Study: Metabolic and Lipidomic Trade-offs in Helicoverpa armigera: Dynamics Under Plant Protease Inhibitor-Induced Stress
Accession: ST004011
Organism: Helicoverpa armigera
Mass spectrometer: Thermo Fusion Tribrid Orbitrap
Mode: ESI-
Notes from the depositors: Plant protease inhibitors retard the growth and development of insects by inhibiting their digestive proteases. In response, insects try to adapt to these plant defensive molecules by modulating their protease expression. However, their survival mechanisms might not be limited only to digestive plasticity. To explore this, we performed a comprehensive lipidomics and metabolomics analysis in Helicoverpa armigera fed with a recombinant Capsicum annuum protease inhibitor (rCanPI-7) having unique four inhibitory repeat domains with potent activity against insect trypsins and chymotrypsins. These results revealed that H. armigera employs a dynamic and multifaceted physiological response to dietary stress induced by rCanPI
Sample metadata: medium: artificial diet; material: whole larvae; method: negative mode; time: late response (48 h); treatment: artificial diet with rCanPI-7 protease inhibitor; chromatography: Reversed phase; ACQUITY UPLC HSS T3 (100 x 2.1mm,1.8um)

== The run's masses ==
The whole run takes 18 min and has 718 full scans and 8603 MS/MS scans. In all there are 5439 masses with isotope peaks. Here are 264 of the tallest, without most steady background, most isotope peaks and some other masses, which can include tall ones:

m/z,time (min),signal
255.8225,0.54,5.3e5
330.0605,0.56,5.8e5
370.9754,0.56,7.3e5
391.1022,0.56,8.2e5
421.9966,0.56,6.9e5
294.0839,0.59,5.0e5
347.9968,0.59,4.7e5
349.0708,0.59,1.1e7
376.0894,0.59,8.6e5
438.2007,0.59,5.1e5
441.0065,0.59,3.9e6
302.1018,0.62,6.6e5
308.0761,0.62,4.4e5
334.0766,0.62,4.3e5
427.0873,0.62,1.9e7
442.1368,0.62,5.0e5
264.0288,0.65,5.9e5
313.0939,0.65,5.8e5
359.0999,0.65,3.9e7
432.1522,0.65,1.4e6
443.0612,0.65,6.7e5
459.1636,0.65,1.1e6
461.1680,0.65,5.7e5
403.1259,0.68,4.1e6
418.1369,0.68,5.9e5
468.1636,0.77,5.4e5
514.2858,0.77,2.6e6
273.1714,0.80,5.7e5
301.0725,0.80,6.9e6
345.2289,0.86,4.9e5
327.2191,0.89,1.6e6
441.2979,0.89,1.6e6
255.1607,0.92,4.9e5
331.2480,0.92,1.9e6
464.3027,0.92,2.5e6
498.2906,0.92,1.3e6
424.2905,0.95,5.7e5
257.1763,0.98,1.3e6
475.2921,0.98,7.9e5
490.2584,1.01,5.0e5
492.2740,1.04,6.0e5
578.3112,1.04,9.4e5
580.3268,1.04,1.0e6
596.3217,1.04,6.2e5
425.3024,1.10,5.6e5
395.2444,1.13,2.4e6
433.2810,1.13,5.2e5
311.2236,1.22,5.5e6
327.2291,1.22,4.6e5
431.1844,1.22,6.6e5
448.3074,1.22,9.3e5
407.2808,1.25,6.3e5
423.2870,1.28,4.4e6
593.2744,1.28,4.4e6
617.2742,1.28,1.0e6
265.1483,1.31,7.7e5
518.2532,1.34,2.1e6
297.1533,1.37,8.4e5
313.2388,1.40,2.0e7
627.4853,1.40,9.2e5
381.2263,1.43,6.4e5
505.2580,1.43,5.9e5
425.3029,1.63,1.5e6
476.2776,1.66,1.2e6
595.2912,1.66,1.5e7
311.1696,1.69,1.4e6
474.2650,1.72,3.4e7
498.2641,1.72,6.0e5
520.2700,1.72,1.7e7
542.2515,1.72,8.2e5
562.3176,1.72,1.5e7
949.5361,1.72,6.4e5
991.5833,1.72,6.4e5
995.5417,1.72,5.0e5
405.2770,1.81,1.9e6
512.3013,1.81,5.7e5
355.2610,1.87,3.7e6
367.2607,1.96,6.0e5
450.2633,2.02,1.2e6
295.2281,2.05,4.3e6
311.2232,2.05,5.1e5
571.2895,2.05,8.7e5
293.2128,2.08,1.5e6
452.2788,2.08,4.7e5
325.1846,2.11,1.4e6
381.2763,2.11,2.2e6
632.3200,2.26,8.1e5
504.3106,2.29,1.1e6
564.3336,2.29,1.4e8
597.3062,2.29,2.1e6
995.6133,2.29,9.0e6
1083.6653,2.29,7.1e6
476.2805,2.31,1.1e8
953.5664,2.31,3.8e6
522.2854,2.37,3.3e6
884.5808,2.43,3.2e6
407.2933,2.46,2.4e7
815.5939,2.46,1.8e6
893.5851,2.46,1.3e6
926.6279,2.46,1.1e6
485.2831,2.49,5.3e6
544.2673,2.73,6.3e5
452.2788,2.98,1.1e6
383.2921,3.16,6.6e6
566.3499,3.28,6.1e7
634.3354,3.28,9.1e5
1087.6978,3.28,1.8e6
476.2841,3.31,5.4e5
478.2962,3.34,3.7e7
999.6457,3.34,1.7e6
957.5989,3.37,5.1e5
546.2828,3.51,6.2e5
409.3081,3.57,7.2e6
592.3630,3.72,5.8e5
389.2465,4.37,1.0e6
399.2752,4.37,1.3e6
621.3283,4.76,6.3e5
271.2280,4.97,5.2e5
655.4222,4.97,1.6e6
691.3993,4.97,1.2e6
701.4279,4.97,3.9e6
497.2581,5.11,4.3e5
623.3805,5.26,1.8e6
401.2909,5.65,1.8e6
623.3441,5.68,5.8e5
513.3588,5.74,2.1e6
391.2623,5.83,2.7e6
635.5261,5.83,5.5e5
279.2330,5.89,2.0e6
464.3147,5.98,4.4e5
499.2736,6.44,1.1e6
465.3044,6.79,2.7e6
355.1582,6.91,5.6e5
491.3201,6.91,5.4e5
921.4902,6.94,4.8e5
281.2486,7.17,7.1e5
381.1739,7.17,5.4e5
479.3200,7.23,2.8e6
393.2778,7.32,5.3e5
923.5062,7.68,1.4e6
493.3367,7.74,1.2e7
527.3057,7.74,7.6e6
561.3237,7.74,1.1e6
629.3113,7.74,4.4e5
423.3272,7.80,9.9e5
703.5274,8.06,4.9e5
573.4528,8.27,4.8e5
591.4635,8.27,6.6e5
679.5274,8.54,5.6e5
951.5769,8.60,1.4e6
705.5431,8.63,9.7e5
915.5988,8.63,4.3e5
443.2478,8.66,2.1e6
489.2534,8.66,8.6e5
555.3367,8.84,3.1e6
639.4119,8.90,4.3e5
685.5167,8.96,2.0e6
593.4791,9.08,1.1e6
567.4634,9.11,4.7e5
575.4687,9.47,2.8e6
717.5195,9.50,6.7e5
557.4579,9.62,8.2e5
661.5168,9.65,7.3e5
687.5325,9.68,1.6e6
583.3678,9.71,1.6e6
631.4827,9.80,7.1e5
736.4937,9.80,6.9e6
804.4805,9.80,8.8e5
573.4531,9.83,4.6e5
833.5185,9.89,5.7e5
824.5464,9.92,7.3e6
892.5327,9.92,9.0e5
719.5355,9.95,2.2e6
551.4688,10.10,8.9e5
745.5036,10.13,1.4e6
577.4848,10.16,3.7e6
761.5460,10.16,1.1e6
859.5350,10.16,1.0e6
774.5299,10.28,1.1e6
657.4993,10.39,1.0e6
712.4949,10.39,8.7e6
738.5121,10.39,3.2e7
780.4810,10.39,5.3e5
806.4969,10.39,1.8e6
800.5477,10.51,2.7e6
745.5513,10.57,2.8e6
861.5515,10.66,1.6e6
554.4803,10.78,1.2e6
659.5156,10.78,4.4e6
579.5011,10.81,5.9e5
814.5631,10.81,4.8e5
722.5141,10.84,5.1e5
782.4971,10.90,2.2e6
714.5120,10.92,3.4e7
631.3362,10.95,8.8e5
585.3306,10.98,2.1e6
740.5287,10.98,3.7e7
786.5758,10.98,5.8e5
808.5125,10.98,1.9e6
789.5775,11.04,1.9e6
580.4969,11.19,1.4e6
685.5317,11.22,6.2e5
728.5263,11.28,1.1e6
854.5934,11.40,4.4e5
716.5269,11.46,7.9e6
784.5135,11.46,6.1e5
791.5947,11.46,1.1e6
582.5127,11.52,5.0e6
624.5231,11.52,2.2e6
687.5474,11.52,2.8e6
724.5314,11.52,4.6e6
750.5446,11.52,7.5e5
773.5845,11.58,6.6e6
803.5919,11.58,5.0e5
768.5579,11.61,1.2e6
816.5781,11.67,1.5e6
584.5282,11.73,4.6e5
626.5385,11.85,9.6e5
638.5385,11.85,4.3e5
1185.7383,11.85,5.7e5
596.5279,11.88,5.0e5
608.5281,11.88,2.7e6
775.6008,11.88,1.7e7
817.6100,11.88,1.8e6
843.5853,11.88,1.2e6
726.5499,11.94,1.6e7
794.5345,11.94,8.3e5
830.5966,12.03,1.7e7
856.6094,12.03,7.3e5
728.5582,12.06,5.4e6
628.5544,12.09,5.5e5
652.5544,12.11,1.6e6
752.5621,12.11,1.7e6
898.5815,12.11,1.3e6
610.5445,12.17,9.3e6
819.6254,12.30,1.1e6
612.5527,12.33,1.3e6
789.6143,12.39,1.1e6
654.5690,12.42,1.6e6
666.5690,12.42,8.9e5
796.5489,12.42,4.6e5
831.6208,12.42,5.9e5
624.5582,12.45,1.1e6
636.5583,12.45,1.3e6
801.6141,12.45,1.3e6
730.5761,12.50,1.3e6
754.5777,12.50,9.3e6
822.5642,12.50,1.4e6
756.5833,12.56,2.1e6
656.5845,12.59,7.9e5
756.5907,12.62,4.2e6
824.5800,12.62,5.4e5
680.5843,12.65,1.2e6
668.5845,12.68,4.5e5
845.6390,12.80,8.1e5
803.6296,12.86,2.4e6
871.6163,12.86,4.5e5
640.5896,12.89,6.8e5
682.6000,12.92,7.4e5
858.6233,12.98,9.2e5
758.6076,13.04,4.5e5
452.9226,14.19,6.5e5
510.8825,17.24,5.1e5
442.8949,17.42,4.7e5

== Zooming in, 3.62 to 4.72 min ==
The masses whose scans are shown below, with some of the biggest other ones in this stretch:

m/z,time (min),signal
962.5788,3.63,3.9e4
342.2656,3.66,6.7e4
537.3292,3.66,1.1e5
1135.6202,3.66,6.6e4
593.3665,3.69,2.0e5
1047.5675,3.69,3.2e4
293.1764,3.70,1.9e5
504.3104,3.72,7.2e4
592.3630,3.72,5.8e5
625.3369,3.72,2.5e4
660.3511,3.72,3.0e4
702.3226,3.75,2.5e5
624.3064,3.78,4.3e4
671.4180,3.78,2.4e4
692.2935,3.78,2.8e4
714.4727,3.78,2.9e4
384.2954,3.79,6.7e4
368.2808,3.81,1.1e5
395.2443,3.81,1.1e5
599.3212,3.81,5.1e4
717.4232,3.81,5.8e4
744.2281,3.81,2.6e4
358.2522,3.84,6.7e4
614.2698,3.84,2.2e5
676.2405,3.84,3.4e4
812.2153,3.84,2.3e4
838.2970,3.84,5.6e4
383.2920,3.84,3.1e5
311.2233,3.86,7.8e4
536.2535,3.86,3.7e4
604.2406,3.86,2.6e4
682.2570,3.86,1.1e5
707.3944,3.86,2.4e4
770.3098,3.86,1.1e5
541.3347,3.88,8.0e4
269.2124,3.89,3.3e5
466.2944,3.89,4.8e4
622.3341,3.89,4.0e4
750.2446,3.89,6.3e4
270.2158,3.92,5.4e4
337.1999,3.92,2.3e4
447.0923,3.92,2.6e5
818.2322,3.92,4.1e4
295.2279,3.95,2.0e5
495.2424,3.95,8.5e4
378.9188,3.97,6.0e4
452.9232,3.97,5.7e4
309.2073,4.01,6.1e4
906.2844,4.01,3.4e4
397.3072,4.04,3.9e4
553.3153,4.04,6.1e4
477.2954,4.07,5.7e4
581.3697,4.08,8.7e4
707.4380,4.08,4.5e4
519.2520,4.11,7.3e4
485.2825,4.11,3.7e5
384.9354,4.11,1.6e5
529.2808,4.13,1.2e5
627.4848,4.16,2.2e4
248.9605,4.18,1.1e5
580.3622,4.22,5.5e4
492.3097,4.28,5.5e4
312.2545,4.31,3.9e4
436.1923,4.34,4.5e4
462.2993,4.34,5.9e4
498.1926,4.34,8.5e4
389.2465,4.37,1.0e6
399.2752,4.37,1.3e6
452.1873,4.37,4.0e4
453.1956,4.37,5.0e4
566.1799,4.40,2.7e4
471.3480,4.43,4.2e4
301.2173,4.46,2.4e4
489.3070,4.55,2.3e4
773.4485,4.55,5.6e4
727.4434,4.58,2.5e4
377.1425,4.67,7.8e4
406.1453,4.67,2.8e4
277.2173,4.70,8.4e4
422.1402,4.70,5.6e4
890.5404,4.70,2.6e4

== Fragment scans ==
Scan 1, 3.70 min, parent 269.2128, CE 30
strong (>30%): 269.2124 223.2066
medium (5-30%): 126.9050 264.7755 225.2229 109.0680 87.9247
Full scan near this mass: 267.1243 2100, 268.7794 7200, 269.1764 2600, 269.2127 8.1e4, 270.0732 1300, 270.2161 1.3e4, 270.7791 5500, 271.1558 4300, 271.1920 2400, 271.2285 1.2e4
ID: Ion formula C16H29O3-; adduct and structure open. A better scan would help confirm this.
Peak assignments:
- 269.2124 = precursor
- 225.2229 = C15H29O- (loss of CO2)
- 223.2066 = C15H27O- (loss of CH2O2)

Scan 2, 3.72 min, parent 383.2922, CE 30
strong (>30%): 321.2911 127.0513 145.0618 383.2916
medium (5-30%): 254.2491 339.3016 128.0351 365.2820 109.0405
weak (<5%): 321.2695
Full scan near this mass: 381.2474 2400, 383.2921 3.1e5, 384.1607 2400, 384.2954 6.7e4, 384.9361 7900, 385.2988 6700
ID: [M-H]- of C21H40N2O4; probably Gln-C16:0, CCCCCCCCCCCCCCCC(=O)NC(CCC(N)=O)C(=O)O or a near isomer. Class: Carboxylic acids and derivatives.
Peak assignments:
- 383.2916 = precursor
- 365.2820 = C21H37N2O3- (loss of H2O)
- 339.3016 = C20H39N2O2- (loss of CO2)
- 321.2911 = C20H37N2O- (loss of CH2O3)
- 254.2491 = C16H32NO-
- 145.0618 = C5H9N2O3-
- 128.0351 = C5H6NO3-
- 127.0513 = C5H7N2O2-
- 109.0405 = C5H5N2O-

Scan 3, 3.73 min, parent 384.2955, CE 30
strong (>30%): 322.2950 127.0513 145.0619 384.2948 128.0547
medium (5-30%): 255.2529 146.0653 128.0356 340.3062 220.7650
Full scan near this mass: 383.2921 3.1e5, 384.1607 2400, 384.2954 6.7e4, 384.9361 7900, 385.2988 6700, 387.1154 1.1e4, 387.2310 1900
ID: Ion formula C21H39N2O4-; adduct and structure open. What was isolated is the M+1 isotope of that ion.

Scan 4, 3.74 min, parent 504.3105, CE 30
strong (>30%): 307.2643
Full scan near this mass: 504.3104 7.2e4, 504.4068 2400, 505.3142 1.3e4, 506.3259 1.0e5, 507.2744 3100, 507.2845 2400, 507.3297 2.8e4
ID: Level 3: LPE 20:2 | C25H48NO7P | [M-H]-.
Peak assignments:
- 307.2643 = C20H35O2-

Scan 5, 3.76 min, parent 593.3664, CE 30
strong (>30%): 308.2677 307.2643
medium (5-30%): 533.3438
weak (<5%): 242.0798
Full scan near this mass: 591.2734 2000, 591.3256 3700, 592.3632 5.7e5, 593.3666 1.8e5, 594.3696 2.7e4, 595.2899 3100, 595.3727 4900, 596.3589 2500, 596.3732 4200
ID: Ion formula C29H55NO9P-; adduct and structure open. What was isolated is the M+1 isotope of that ion.

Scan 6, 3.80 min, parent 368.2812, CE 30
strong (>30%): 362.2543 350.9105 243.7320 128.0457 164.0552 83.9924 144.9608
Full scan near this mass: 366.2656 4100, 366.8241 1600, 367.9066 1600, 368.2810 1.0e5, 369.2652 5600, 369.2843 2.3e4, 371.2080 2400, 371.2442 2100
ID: Ion formula C21H38NO4-; adduct and structure open. A better scan would help confirm this. Much of the strong signal is not assigned to this ion.

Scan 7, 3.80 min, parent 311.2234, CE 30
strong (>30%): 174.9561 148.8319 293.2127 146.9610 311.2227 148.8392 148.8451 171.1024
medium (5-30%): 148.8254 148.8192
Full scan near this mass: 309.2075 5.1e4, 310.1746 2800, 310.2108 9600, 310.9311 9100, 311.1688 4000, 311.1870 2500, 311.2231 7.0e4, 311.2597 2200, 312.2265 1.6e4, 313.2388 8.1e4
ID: Ion formula probably C18H31O4-. May be an in-source fragment. Much of the strong signal is not assigned to this ion.

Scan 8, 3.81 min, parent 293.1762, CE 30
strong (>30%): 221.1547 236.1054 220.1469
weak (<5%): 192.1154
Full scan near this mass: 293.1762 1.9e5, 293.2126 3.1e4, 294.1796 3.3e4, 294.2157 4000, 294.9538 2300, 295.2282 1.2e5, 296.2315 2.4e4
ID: Tentative formulas, best first: C17H25O4-, score 0.86. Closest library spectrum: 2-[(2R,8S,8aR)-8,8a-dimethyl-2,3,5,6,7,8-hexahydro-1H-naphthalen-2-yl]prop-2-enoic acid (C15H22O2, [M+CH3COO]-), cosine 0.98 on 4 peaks; too weak to name it.

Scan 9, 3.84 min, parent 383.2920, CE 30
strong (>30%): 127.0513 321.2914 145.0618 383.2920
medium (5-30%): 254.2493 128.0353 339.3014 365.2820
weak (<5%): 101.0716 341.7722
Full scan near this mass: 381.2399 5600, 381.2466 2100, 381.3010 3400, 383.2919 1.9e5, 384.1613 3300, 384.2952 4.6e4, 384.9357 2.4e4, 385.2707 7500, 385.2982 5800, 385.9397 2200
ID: [M-H]- of C21H40N2O4; probably Gln-C16:0, CCCCCCCCCCCCCCCC(=O)NC(CCC(N)=O)C(=O)O or a near isomer. Class: Carboxylic acids and derivatives.
Peak assignments:
- 383.2920 = precursor
- 365.2820 = C21H37N2O3- (loss of H2O)
- 339.3014 = C20H39N2O2- (loss of CO2)
- 321.2914 = C20H37N2O- (loss of CH2O3)
- 254.2493 = C16H32NO-
- 145.0618 = C5H9N2O3-
- 128.0353 = C5H6NO3-
- 127.0513 = C5H7N2O2-
- 101.0716 = C4H9N2O-

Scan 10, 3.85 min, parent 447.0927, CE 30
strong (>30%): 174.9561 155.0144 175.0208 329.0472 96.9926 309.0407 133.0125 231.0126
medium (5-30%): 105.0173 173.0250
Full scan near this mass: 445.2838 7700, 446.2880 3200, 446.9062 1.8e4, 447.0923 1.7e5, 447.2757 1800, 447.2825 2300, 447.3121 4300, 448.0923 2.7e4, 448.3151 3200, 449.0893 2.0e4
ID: Reads as inorganic or metal-containing ion. A better scan would help confirm this.

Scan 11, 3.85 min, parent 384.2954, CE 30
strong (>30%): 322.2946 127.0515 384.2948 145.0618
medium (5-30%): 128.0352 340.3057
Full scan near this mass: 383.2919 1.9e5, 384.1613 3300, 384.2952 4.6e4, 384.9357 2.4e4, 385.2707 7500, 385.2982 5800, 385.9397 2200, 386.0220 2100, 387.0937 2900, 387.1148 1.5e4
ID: Ion formula C21H39N2O4-; adduct and structure open. Class: Carboxylic acids and derivatives. What was isolated is the M+1 isotope of that ion.

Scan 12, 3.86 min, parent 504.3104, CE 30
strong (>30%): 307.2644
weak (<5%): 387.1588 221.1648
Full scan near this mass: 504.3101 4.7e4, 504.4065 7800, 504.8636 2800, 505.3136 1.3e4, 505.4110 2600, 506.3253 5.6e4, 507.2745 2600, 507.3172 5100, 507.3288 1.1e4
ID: A weak lead: LPE 20:2, C25H48NO7P, [M-H]-.
Peak assignments:
- 307.2644 = C20H35O2-

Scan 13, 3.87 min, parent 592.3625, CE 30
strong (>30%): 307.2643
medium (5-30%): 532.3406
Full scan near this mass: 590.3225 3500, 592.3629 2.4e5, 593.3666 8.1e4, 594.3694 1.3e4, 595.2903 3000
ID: A weak lead: LPC 20:2, C28H54NO7P, [M+HCOO]-.
Peak assignments:
- 532.3406 = C27H51NO7P- (loss of C2H4O2)
- 307.2643 = C20H35O2-

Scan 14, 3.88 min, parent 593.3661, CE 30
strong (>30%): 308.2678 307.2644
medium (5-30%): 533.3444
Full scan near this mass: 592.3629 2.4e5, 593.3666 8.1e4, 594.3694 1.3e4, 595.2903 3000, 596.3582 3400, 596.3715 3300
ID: Ion formula C29H55NO9P-; adduct and structure open. What was isolated is the M+1 isotope of that ion.

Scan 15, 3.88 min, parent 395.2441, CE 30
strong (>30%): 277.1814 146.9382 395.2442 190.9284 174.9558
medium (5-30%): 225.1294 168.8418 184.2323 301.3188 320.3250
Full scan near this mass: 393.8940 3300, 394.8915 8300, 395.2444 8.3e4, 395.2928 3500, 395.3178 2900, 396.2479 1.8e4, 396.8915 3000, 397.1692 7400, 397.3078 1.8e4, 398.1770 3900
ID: Tentatively CC(C)(C)c1cc(CCC(=O)OCC(CO)(CO)CO)cc(C(C)(C)C)c1O (C22H36O6, [M-H]-). Much of the strong signal is not assigned to this ion.

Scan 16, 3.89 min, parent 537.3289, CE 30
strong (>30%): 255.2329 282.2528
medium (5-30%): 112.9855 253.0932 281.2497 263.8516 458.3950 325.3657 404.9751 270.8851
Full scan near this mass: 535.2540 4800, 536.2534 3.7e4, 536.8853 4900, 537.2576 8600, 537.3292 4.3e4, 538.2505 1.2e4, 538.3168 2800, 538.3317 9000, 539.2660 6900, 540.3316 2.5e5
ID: Ion formula probably C26H49O11-. Much of the strong signal is not assigned to this ion.

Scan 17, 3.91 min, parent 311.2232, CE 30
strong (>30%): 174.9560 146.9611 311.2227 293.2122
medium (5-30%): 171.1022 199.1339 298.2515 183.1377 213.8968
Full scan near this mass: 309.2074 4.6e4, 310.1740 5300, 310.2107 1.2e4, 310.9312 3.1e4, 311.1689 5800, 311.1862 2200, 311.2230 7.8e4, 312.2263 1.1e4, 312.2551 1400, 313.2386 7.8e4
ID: Ion formula probably C18H31O4-. Much of the strong signal is not assigned to this ion.

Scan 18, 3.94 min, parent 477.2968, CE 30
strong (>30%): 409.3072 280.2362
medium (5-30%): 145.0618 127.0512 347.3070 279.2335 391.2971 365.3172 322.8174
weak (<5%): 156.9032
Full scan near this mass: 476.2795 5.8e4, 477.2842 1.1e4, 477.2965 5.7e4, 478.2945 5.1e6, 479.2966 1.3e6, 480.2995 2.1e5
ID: Ion C24H42N2NaO6-, likely [M-H+HCOONa]- of C23H42N2O4; structure open. This ion alone may not settle the call.
Peak assignments:
- 391.2971 = C23H39N2O3- (loss of CH3NaO3)
- 279.2335 = C18H31O2-
- 145.0618 = C5H9N2O3-
- 127.0512 = C5H7N2O2-

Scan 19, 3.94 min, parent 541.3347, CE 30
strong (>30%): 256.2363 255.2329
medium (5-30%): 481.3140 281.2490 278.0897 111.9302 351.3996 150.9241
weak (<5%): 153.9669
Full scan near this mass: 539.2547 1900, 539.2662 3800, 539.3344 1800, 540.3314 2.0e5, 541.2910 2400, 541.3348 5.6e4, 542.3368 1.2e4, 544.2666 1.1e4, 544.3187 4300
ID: Ion formula C25H51NO9P-; adduct and structure open. What was isolated is the M+1 isotope of that ion.

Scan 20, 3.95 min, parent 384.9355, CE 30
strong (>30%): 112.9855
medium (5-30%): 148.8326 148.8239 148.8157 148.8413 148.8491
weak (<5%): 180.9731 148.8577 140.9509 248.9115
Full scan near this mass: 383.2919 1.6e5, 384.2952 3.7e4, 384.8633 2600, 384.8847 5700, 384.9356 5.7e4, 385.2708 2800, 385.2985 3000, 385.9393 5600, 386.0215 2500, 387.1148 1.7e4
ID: Reads as inorganic or metal-containing ion.

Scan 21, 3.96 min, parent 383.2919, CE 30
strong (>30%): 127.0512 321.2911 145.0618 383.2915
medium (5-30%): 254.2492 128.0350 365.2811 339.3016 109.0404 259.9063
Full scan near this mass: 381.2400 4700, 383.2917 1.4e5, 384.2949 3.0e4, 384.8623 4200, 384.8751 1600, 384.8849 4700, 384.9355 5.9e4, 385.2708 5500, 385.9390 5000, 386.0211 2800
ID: [M-H]- of C21H40N2O4; probably Gln-C16:0, CCCCCCCCCCCCCCCC(=O)NC(CCC(N)=O)C(=O)O or a near isomer.
Peak assignments:
- 383.2915 = precursor
- 365.2811 = C21H37N2O3- (loss of H2O)
- 339.3016 = C20H39N2O2- (loss of CO2)
- 321.2911 = C20H37N2O- (loss of CH2O3)
- 254.2492 = C16H32NO-
- 145.0618 = C5H9N2O3-
- 128.0350 = C5H6NO3-
- 127.0512 = C5H7N2O2-
- 109.0404 = C5H5N2O-

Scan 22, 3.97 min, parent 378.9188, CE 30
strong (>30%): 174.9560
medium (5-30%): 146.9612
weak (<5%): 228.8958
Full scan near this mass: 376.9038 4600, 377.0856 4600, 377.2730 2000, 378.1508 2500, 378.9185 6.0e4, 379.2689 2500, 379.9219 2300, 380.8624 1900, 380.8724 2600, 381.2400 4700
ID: Reads as inorganic or metal-containing ion.

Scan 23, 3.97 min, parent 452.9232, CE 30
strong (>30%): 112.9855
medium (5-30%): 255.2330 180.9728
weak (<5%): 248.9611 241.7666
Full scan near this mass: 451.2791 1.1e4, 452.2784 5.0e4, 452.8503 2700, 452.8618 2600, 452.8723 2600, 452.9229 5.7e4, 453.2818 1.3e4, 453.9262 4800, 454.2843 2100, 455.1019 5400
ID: Reads as inorganic or metal-containing ion.

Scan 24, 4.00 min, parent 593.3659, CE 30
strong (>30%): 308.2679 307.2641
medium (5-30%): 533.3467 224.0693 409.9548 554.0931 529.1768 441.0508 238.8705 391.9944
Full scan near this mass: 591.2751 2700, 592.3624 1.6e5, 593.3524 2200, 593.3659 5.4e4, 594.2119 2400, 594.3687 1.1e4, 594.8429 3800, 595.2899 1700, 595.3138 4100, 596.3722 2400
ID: Ion formula C29H55NO9P-; adduct and structure open. What was isolated is the M+1 isotope of that ion.

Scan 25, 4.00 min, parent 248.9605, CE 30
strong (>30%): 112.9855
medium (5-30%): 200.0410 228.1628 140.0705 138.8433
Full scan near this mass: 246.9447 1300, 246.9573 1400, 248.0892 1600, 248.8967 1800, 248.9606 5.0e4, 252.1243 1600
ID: Reads as inorganic or metal-containing ion.

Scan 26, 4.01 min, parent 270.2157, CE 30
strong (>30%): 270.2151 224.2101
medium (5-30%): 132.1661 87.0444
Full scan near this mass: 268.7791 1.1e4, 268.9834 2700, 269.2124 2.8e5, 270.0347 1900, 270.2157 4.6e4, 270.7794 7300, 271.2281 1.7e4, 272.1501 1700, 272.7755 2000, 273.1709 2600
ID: Ion formula C16H29O3-; adduct and structure open. What was isolated is the M+1 isotope of that ion.

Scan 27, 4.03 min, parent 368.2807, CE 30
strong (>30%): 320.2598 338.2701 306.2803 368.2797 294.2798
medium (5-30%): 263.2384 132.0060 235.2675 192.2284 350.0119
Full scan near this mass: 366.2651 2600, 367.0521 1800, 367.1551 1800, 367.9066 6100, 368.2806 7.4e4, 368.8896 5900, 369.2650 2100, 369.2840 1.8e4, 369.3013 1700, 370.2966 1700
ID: Ion C21H38NO4-, likely [M-H]- of C21H39NO4; structure open. Class: Carboxylic acids and derivatives.
Peak assignments:
- 368.2797 = precursor
- 338.2701 = C20H36NO3- (loss of CH2O)
- 320.2598 = C20H34NO2- (loss of CH4O2)
- 306.2803 = C20H36NO- (loss of CH2O3)
- 294.2798 = C19H36NO- (loss of C2H2O3)
- 263.2384 = C18H31O-

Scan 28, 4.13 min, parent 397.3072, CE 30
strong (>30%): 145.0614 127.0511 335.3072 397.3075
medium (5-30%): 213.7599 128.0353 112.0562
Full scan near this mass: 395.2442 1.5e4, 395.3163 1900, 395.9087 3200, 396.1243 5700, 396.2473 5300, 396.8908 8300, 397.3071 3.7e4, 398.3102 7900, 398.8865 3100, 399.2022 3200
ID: Ion formula C22H41N2O4-; adduct and structure open. Class: Carboxylic acids and derivatives.
Peak assignments:
- 397.3075 = precursor
- 335.3072 = C21H39N2O- (loss of CH2O3)
- 145.0614 = C5H9N2O3-
- 128.0353 = C5H6NO3-
- 127.0511 = C5H7N2O2-

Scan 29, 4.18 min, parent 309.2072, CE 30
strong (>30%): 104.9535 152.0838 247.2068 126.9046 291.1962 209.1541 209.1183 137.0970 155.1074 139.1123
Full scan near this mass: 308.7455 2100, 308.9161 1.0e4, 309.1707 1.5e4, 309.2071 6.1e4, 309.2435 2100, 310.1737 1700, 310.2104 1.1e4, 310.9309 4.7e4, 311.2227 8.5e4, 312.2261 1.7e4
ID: Ion formula probably C18H29O4-. Class: Fatty Acyls.
Peak assignments:
- 291.1962 = C18H27O3- (loss of H2O)
- 247.2068 = C17H27O- (loss of CH2O3)
- 209.1541 = C13H21O2-
- 209.1183 = C12H17O3-
- 155.1074 = C9H15O2-
- 152.0838 = C9H12O2-•
- 139.1123 = C9H15O-
- 137.0970 = C9H13O-

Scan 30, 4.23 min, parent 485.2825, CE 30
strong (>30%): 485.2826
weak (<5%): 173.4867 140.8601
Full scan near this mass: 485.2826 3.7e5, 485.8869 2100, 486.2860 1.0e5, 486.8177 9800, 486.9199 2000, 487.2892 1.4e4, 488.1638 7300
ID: Ion formula probably C36H37O-. May be an in-source fragment.

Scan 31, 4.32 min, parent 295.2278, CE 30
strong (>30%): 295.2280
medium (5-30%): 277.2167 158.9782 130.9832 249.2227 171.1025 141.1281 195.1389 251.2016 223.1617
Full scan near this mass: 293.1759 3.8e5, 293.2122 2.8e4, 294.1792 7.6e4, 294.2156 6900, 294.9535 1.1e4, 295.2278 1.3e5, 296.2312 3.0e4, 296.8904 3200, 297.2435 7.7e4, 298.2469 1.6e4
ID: Ion formula C18H31O3-; adduct and structure open. A better scan would help confirm this.

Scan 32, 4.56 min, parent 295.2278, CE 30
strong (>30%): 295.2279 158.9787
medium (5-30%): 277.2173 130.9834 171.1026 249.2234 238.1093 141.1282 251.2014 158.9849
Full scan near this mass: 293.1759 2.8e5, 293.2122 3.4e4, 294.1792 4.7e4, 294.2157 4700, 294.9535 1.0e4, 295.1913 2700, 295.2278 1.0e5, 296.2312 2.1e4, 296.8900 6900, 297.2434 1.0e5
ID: Ion formula C18H31O3-; adduct and structure open. A better scan would help confirm this.

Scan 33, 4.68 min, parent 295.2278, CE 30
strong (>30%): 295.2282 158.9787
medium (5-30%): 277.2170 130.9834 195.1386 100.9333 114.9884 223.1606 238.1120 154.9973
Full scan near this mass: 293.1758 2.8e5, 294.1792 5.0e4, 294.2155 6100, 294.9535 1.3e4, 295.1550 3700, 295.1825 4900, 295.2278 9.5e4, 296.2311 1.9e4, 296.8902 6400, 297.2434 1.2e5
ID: Ion formula C18H31O3-; adduct and structure open.

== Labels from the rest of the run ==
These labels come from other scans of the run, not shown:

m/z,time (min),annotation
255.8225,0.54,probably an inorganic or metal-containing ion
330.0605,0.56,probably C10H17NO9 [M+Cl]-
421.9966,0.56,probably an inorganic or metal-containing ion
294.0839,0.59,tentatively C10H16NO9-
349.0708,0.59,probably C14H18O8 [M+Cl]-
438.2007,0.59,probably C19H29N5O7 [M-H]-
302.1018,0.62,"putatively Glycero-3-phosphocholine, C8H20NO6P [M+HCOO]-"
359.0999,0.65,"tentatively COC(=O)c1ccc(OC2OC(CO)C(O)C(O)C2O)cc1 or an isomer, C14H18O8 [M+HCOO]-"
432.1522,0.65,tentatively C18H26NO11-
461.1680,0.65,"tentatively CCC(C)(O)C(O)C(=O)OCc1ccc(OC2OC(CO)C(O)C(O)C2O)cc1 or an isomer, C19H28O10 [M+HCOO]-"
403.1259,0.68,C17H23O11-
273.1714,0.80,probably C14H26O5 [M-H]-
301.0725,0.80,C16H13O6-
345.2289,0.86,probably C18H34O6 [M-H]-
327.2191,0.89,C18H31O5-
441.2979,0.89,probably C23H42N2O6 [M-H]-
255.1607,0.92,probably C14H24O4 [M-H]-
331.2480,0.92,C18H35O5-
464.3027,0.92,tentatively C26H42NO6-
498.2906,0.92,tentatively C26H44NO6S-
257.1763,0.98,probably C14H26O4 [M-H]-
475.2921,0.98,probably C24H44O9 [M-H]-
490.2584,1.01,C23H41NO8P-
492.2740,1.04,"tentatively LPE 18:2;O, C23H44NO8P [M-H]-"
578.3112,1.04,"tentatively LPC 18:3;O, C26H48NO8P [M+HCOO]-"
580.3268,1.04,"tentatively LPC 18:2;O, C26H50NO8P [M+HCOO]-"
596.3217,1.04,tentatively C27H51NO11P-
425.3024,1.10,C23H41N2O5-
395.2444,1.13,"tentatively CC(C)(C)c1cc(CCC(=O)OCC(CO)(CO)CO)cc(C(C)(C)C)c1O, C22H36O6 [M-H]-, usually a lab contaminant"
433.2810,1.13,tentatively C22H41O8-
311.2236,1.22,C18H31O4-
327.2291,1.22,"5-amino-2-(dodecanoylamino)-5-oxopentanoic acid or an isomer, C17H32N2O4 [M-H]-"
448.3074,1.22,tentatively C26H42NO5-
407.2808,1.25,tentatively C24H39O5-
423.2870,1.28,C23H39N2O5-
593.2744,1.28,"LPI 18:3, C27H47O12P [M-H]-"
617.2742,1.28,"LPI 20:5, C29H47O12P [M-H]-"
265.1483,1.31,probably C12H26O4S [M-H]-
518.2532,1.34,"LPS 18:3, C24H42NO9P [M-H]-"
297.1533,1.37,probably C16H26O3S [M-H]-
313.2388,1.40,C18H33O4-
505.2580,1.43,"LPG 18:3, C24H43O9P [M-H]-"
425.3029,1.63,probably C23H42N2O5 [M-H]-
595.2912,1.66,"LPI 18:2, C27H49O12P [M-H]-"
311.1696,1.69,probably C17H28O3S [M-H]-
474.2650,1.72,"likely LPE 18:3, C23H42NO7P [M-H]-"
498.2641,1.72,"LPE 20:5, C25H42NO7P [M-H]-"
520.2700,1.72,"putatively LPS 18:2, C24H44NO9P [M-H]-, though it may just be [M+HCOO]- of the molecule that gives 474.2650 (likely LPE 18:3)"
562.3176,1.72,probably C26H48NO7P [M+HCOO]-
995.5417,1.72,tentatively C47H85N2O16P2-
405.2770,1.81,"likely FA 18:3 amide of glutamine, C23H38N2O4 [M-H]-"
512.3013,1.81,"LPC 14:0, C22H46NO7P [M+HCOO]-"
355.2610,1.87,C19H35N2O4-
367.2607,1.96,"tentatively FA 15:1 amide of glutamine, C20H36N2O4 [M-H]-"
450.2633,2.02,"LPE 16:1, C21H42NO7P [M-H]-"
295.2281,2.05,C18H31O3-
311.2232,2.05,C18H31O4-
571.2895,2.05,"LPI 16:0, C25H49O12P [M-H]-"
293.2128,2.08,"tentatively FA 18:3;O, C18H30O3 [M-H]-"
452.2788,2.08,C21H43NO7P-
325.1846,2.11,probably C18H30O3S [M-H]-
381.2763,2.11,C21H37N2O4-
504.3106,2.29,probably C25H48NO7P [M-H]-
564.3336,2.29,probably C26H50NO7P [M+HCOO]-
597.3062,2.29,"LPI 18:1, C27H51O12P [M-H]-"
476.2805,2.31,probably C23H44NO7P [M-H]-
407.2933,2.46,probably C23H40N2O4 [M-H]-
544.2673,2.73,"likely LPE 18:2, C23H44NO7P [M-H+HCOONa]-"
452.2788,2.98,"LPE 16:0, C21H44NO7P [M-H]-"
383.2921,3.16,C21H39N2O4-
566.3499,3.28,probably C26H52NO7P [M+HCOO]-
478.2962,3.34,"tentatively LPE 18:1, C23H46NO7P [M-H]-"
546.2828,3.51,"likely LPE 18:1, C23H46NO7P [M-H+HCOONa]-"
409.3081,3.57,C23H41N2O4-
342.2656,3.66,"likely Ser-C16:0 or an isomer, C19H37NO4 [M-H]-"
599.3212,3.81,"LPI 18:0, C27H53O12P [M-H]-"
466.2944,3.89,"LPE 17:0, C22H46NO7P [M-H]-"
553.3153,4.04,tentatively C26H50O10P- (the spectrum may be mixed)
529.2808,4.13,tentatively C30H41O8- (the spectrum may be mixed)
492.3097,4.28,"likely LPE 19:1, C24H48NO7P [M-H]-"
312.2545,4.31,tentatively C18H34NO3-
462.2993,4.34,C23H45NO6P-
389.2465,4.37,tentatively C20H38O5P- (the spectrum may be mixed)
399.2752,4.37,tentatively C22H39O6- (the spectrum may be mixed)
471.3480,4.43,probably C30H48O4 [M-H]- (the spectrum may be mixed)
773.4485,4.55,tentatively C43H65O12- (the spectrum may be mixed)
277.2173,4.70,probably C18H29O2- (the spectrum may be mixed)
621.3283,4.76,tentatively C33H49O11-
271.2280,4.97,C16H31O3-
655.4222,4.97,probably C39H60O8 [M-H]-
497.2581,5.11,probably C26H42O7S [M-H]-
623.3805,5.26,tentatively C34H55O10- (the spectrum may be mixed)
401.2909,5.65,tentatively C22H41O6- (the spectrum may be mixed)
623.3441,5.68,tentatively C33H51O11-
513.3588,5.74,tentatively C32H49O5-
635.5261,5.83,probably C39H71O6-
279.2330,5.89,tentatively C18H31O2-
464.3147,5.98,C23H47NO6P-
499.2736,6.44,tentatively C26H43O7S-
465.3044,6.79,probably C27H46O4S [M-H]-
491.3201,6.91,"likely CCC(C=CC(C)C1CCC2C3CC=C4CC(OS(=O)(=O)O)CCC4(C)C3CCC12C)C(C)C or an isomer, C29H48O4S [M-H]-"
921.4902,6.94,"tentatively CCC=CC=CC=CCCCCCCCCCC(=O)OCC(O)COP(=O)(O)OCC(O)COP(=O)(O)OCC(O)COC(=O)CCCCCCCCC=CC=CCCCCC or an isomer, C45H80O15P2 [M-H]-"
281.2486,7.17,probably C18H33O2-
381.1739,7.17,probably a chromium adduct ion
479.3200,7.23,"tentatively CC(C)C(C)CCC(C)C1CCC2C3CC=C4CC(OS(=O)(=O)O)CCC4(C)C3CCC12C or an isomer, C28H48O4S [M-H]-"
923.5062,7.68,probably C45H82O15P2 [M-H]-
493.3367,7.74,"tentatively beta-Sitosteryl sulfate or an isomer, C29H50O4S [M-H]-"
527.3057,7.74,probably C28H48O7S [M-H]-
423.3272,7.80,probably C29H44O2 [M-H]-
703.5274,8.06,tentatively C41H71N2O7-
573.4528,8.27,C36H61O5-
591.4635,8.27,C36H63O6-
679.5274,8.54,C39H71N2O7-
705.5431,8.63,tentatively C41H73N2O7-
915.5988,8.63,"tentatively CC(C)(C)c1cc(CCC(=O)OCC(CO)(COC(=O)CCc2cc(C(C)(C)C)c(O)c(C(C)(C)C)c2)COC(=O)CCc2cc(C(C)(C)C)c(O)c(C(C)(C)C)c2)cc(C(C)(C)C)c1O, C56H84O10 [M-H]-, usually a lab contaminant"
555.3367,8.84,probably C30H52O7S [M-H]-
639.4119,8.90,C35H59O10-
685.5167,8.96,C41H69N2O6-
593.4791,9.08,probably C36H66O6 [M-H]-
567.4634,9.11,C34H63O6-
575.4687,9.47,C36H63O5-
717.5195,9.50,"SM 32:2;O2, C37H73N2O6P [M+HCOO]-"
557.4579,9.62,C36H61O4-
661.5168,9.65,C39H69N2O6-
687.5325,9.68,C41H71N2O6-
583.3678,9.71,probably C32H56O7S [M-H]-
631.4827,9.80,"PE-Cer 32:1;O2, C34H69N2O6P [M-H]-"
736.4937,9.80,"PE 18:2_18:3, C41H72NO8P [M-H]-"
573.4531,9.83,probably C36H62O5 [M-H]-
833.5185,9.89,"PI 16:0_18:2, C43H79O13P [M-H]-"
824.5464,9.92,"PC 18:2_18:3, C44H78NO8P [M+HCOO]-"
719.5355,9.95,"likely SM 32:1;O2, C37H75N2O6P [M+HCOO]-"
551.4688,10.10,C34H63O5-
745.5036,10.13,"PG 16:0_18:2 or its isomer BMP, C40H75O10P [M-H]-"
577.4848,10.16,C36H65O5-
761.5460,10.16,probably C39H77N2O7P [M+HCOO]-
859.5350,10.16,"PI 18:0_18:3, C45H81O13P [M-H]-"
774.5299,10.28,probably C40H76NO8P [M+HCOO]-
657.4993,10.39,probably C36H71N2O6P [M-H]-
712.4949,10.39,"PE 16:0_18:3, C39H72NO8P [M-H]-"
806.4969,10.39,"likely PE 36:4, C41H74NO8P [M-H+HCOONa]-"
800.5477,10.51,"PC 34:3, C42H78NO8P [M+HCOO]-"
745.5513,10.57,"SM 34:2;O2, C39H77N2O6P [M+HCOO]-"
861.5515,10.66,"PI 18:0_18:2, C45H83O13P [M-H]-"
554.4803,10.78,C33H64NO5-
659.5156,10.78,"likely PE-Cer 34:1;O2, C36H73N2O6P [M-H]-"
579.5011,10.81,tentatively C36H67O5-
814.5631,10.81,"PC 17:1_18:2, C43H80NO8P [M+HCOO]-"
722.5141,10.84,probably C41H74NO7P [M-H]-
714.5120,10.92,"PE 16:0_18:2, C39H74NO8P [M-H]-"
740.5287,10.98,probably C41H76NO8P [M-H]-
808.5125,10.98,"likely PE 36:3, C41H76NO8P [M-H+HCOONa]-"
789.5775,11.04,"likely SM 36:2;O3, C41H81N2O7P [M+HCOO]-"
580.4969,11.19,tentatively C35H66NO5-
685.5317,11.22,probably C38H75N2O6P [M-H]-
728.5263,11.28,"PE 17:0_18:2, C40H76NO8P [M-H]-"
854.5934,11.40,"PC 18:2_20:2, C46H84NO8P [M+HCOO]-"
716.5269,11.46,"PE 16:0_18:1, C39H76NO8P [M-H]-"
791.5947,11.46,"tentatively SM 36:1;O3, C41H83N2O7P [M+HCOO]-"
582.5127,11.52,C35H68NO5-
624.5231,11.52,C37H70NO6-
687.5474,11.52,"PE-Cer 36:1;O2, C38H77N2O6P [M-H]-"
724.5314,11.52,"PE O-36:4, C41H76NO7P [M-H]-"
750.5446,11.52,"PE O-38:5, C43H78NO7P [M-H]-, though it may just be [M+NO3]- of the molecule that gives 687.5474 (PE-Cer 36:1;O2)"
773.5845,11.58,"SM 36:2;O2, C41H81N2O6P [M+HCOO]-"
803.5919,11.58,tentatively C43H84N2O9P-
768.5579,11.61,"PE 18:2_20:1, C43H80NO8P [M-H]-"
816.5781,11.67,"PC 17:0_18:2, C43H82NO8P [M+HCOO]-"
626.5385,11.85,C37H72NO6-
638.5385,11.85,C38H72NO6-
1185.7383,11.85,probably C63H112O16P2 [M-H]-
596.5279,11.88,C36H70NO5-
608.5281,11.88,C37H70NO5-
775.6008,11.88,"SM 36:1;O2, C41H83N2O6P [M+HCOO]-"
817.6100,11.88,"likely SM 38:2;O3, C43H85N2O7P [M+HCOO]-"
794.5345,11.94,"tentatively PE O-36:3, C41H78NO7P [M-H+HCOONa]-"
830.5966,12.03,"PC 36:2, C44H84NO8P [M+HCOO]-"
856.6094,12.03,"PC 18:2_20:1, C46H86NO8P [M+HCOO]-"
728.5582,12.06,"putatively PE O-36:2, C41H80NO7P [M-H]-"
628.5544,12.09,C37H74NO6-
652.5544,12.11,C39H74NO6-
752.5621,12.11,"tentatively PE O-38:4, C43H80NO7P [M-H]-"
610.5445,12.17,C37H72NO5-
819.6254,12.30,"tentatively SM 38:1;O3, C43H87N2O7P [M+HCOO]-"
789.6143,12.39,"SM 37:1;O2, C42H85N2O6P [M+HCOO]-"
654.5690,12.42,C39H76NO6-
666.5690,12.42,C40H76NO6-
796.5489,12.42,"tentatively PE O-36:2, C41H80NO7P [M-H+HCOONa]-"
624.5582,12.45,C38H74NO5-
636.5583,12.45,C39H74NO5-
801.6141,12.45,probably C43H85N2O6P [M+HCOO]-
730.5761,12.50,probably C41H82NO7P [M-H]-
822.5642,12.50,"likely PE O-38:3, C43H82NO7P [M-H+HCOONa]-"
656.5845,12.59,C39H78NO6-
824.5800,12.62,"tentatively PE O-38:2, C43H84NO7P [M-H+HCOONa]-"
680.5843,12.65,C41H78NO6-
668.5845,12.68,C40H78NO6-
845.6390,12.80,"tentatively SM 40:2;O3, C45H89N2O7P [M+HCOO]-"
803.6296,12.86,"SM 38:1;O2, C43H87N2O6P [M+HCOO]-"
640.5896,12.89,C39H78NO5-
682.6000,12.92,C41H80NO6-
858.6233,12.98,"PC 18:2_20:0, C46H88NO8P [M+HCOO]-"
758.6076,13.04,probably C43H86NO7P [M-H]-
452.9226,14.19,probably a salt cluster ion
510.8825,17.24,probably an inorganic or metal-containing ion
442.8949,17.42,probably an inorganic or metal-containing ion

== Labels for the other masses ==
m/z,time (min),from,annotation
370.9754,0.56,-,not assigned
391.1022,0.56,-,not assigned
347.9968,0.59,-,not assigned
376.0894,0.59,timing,probably [M+NO3]- of the molecule that gives 349.0708 (C14H18O8)
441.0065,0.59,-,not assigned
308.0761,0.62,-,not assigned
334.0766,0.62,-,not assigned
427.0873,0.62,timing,probably [M+HCOO+HCOONa]- of the molecule that gives 359.0999 (tentatively COC(=O)c1ccc(OC2OC(CO)C(O)C(O)C2O)cc1 or an isomer)
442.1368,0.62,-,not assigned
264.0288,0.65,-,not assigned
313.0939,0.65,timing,probably [M-H]- of the molecule that gives 359.0999 (tentatively COC(=O)c1ccc(OC2OC(CO)C(O)C(O)C2O)cc1 or an isomer)
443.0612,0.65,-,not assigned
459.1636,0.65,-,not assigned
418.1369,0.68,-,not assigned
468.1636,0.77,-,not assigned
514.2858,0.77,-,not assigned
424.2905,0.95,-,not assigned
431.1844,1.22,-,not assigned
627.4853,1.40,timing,probably [2M-H]- of the molecule that gives 313.2388 (C18H34O4)
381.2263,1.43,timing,probably [M-H+HCOONa]- of the molecule that gives 313.2388 (C18H34O4)
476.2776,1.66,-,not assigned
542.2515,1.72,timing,probably [M-H+HCOONa]- of the molecule that gives 474.2650 (likely LPE 18:3)
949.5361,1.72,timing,probably [2M-H]- of the molecule that gives 474.2650 (likely LPE 18:3)
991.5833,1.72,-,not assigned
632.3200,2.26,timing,probably [M+HCOO+HCOONa]- of the molecule that gives 564.3336 (C26H50NO7P)
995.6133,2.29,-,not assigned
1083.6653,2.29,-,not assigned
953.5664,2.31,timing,probably [2M-H]- of the molecule that gives 476.2805 (C23H44NO7P)
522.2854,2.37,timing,probably [M+HCOO]- of the molecule that gives 476.2805 (C23H44NO7P)
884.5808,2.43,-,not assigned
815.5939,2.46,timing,probably [2M-H]- of the molecule that gives 407.2933 (C23H40N2O4)
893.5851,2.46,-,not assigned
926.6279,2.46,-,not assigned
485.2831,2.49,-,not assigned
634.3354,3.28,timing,probably [M+HCOO+HCOONa]- of the molecule that gives 566.3499 (C26H52NO7P)
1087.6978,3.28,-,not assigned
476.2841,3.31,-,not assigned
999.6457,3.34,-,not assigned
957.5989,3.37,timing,probably [2M-H]- of the molecule that gives 478.2962 (tentatively LPE 18:1)
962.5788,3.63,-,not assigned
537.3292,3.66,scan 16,tentatively C26H49O11- (the spectrum may be mixed)
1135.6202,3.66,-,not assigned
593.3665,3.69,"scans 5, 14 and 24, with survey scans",probably an isotope peak of 592.3630
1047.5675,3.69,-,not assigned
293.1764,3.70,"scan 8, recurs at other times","not assigned (perhaps background, or a peak's tail)"
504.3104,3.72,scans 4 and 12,"LPE 20:2, C25H48NO7P [M-H]-"
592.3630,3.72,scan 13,"tentatively LPC 20:2, C28H54NO7P [M+HCOO]-"
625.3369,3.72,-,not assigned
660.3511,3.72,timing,probably [M+HCOO+HCOONa]- of the molecule that gives 592.3630 (tentatively LPC 20:2)
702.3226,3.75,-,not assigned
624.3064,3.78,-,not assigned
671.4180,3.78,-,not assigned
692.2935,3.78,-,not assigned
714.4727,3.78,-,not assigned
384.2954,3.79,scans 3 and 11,perhaps an isotope peak of C21H39N2O4-
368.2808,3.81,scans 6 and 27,probably C21H39NO4 [M-H]-
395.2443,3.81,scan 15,"tentatively CC(C)(C)c1cc(CCC(=O)OCC(CO)(CO)CO)cc(C(C)(C)C)c1O, C22H36O6 [M-H]- (the spectrum may be mixed), usually a lab contaminant"
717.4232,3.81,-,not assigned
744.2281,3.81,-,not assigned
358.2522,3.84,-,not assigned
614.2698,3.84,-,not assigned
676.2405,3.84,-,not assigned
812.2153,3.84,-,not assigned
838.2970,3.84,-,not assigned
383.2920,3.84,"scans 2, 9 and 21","likely Gln-C16:0 or an isomer, C21H40N2O4 [M-H]-"
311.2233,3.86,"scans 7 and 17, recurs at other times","tentatively C18H31O4- (the spectrum may be mixed) (perhaps background, or a peak's tail)"
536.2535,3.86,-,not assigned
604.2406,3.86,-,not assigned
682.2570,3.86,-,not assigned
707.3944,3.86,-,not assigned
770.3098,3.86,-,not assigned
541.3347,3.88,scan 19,perhaps an isotope peak of C25H51NO9P-
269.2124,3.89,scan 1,probably C16H29O3-
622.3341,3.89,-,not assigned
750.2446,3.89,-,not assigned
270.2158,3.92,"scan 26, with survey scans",probably an isotope peak of 269.2124
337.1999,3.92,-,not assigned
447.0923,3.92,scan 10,probably an inorganic or metal-containing ion
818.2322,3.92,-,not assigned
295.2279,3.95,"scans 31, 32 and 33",probably C18H31O3-
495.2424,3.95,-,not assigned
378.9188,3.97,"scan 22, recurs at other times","probably an inorganic or metal-containing ion (perhaps background, or a peak's tail)"
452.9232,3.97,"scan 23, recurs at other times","probably an inorganic or metal-containing ion (perhaps background, or a peak's tail)"
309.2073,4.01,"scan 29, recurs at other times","tentatively C18H29O4- (perhaps background, or a peak's tail)"
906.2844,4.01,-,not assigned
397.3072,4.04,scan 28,C22H41N2O4-
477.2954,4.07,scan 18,probably C23H42N2O4 [M-H+HCOONa]-
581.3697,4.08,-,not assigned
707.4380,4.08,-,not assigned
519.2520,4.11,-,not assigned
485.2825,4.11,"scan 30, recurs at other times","tentatively C36H37O- (perhaps background, or a peak's tail)"
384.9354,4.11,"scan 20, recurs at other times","probably an inorganic or metal-containing ion (perhaps background, or a peak's tail)"
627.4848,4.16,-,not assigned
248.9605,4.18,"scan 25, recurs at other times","probably an inorganic or metal-containing ion (perhaps background, or a peak's tail)"
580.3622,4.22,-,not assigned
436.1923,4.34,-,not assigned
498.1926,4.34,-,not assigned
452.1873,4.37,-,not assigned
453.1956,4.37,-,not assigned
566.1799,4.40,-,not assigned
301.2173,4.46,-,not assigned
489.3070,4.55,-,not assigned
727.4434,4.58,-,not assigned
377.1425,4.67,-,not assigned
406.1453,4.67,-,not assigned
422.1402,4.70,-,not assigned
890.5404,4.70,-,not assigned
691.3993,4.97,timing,probably [M+Cl]- of the molecule that gives 655.4222 (C39H60O8)
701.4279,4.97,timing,probably [M+HCOO]- of the molecule that gives 655.4222 (C39H60O8)
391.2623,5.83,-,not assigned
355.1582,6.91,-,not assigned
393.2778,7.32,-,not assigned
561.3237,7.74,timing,probably [M-H+HCOONa]- of the molecule that gives 493.3367 (tentatively beta-Sitosteryl sulfate or an isomer)
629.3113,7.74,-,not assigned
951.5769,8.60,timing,"probably [M+Cl]- of the molecule that gives 915.5988 (C56H84O10), usually a lab contaminant"
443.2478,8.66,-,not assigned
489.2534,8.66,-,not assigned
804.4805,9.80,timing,probably [M-H+HCOONa]- of the molecule that gives 736.4937 (PE 18:2_18:3)
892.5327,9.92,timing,probably [M+HCOO+HCOONa]- of the molecule that gives 824.5464 (PC 18:2_18:3)
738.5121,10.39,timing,probably [M-H]- of the molecule that gives 806.4969 (likely PE 36:4)
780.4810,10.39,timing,probably [M-H+HCOONa]- of the molecule that gives 712.4949 (PE 16:0_18:3)
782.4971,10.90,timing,probably [M-H+HCOONa]- of the molecule that gives 714.5120 (PE 16:0_18:2)
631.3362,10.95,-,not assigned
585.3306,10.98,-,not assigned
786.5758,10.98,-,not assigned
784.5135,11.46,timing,probably [M-H+HCOONa]- of the molecule that gives 716.5269 (PE 16:0_18:1)
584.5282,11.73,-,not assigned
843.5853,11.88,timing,probably [M+HCOO+HCOONa]- of the molecule that gives 775.6008 (SM 36:1;O2)
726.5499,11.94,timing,probably [M-H]- of the molecule that gives 794.5345 (tentatively PE O-36:3)
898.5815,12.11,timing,probably [M+HCOO+HCOONa]- of the molecule that gives 830.5966 (PC 36:2)
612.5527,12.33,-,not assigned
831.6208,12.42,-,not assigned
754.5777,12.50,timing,probably [M-H]- of the molecule that gives 822.5642 (likely PE O-38:3)
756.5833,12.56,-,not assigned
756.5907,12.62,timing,probably [M-H]- of the molecule that gives 824.5800 (tentatively PE O-38:2)
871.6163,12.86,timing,probably [M+HCOO+HCOONa]- of the molecule that gives 803.6296 (SM 38:1;O2)

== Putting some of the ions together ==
- At 0.59 min, 2 masses probably come from one molecule, C14H18O8: 349.0708 [M+Cl]- and 376.0894 [M+NO3]-.
- At 0.65 min, 3 masses probably come from one molecule, tentatively COC(=O)c1ccc(OC2OC(CO)C(O)C(O)C2O)cc1 or an isomer (C14H18O8): 359.0999 [M+HCOO]-, 313.0939 [M-H]- and 427.0873 [M+HCOO+HCOONa]-.
- At 1.40 min, 3 masses probably come from one molecule, C18H34O4: 313.2388 [M-H]-, 381.2263 [M-H+HCOONa]- and 627.4853 [2M-H]-.
- At 1.72 min, 3 masses probably come from one molecule, likely LPE 18:3 (C23H42NO7P): 474.2650 [M-H]-, 542.2515 [M-H+HCOONa]- and 949.5361 [2M-H]-.
- At 2.29 min, 2 masses probably come from one molecule, C26H50NO7P: 564.3336 [M+HCOO]- and 632.3200 [M+HCOO+HCOONa]-.
- At 2.31 min, 3 masses probably come from one molecule, C23H44NO7P: 476.2805 [M-H]-, 522.2854 [M+HCOO]- and 953.5664 [2M-H]-.
- At 2.46 min, 2 masses probably come from one molecule, C23H40N2O4: 407.2933 [M-H]- and 815.5939 [2M-H]-.
- At 3.28 min, 2 masses probably come from one molecule, C26H52NO7P: 566.3499 [M+HCOO]- and 634.3354 [M+HCOO+HCOONa]-.
- At 3.34 min, 2 masses probably come from one molecule, tentatively LPE 18:1 (C23H46NO7P): 478.2962 [M-H]- and 957.5989 [2M-H]-.
- At 3.72 min, 2 masses probably come from one molecule, tentatively LPC 20:2 (C28H54NO7P): 592.3630 [M+HCOO]- and 660.3511 [M+HCOO+HCOONa]-.
- At 4.97 min, 3 masses probably come from one molecule, C39H60O8: 655.4222 [M-H]-, 701.4279 [M+HCOO]- and 691.3993 [M+Cl]-.
- At 7.74 min, 2 masses probably come from one molecule, tentatively beta-Sitosteryl sulfate or an isomer (C29H50O4S): 493.3367 [M-H]- and 561.3237 [M-H+HCOONa]-.
- At 8.63 min, 2 masses probably come from one molecule, tentatively CC(C)(C)c1cc(CCC(=O)OCC(CO)(COC(=O)CCc2cc(C(C)(C)C)c(O)c(C(C)(C)C)c2)COC(=O)CCc2cc(C(C)(C)C)c(O)c(C(C)(C)C)c2)cc(C(C)(C)C)c1O (C56H84O10), usually a lab contaminant: 915.5988 [M-H]- and 951.5769 [M+Cl]-.
- At 9.80 min, 2 masses probably come from one molecule, PE 18:2_18:3 (C41H72NO8P): 736.4937 [M-H]- and 804.4805 [M-H+HCOONa]-.
- At 9.92 min, 2 masses probably come from one molecule, PC 18:2_18:3 (C44H78NO8P): 824.5464 [M+HCOO]- and 892.5327 [M+HCOO+HCOONa]-.
- At 10.39 min, 2 masses probably come from one molecule, PE 16:0_18:3 (C39H72NO8P): 712.4949 [M-H]- and 780.4810 [M-H+HCOONa]-.
- At 10.39 min, 2 masses probably come from one molecule, likely PE 36:4 (C41H74NO8P): 806.4969 [M-H+HCOONa]- and 738.5121 [M-H]-.
- At 10.92 min, 2 masses probably come from one molecule, PE 16:0_18:2 (C39H74NO8P): 714.5120 [M-H]- and 782.4971 [M-H+HCOONa]-.
- At 11.46 min, 2 masses probably come from one molecule, PE 16:0_18:1 (C39H76NO8P): 716.5269 [M-H]- and 784.5135 [M-H+HCOONa]-.
- At 11.88 min, 2 masses probably come from one molecule, SM 36:1;O2 (C41H83N2O6P): 775.6008 [M+HCOO]- and 843.5853 [M+HCOO+HCOONa]-.
- At 11.94 min, 2 masses probably come from one molecule, tentatively PE O-36:3 (C41H78NO7P): 794.5345 [M-H+HCOONa]- and 726.5499 [M-H]-.
- At 12.03 min, 2 masses probably come from one molecule, PC 36:2 (C44H84NO8P): 830.5966 [M+HCOO]- and 898.5815 [M+HCOO+HCOONa]-.
- At 12.50 min, 2 masses probably come from one molecule, likely PE O-38:3 (C43H82NO7P): 822.5642 [M-H+HCOONa]- and 754.5777 [M-H]-.
- At 12.62 min, 2 masses probably come from one molecule, tentatively PE O-38:2 (C43H84NO7P): 824.5800 [M-H+HCOONa]- and 756.5907 [M-H]-.
- At 12.86 min, 2 masses probably come from one molecule, SM 38:1;O2 (C43H87N2O6P): 803.6296 [M+HCOO]- and 871.6163 [M+HCOO+HCOONa]-.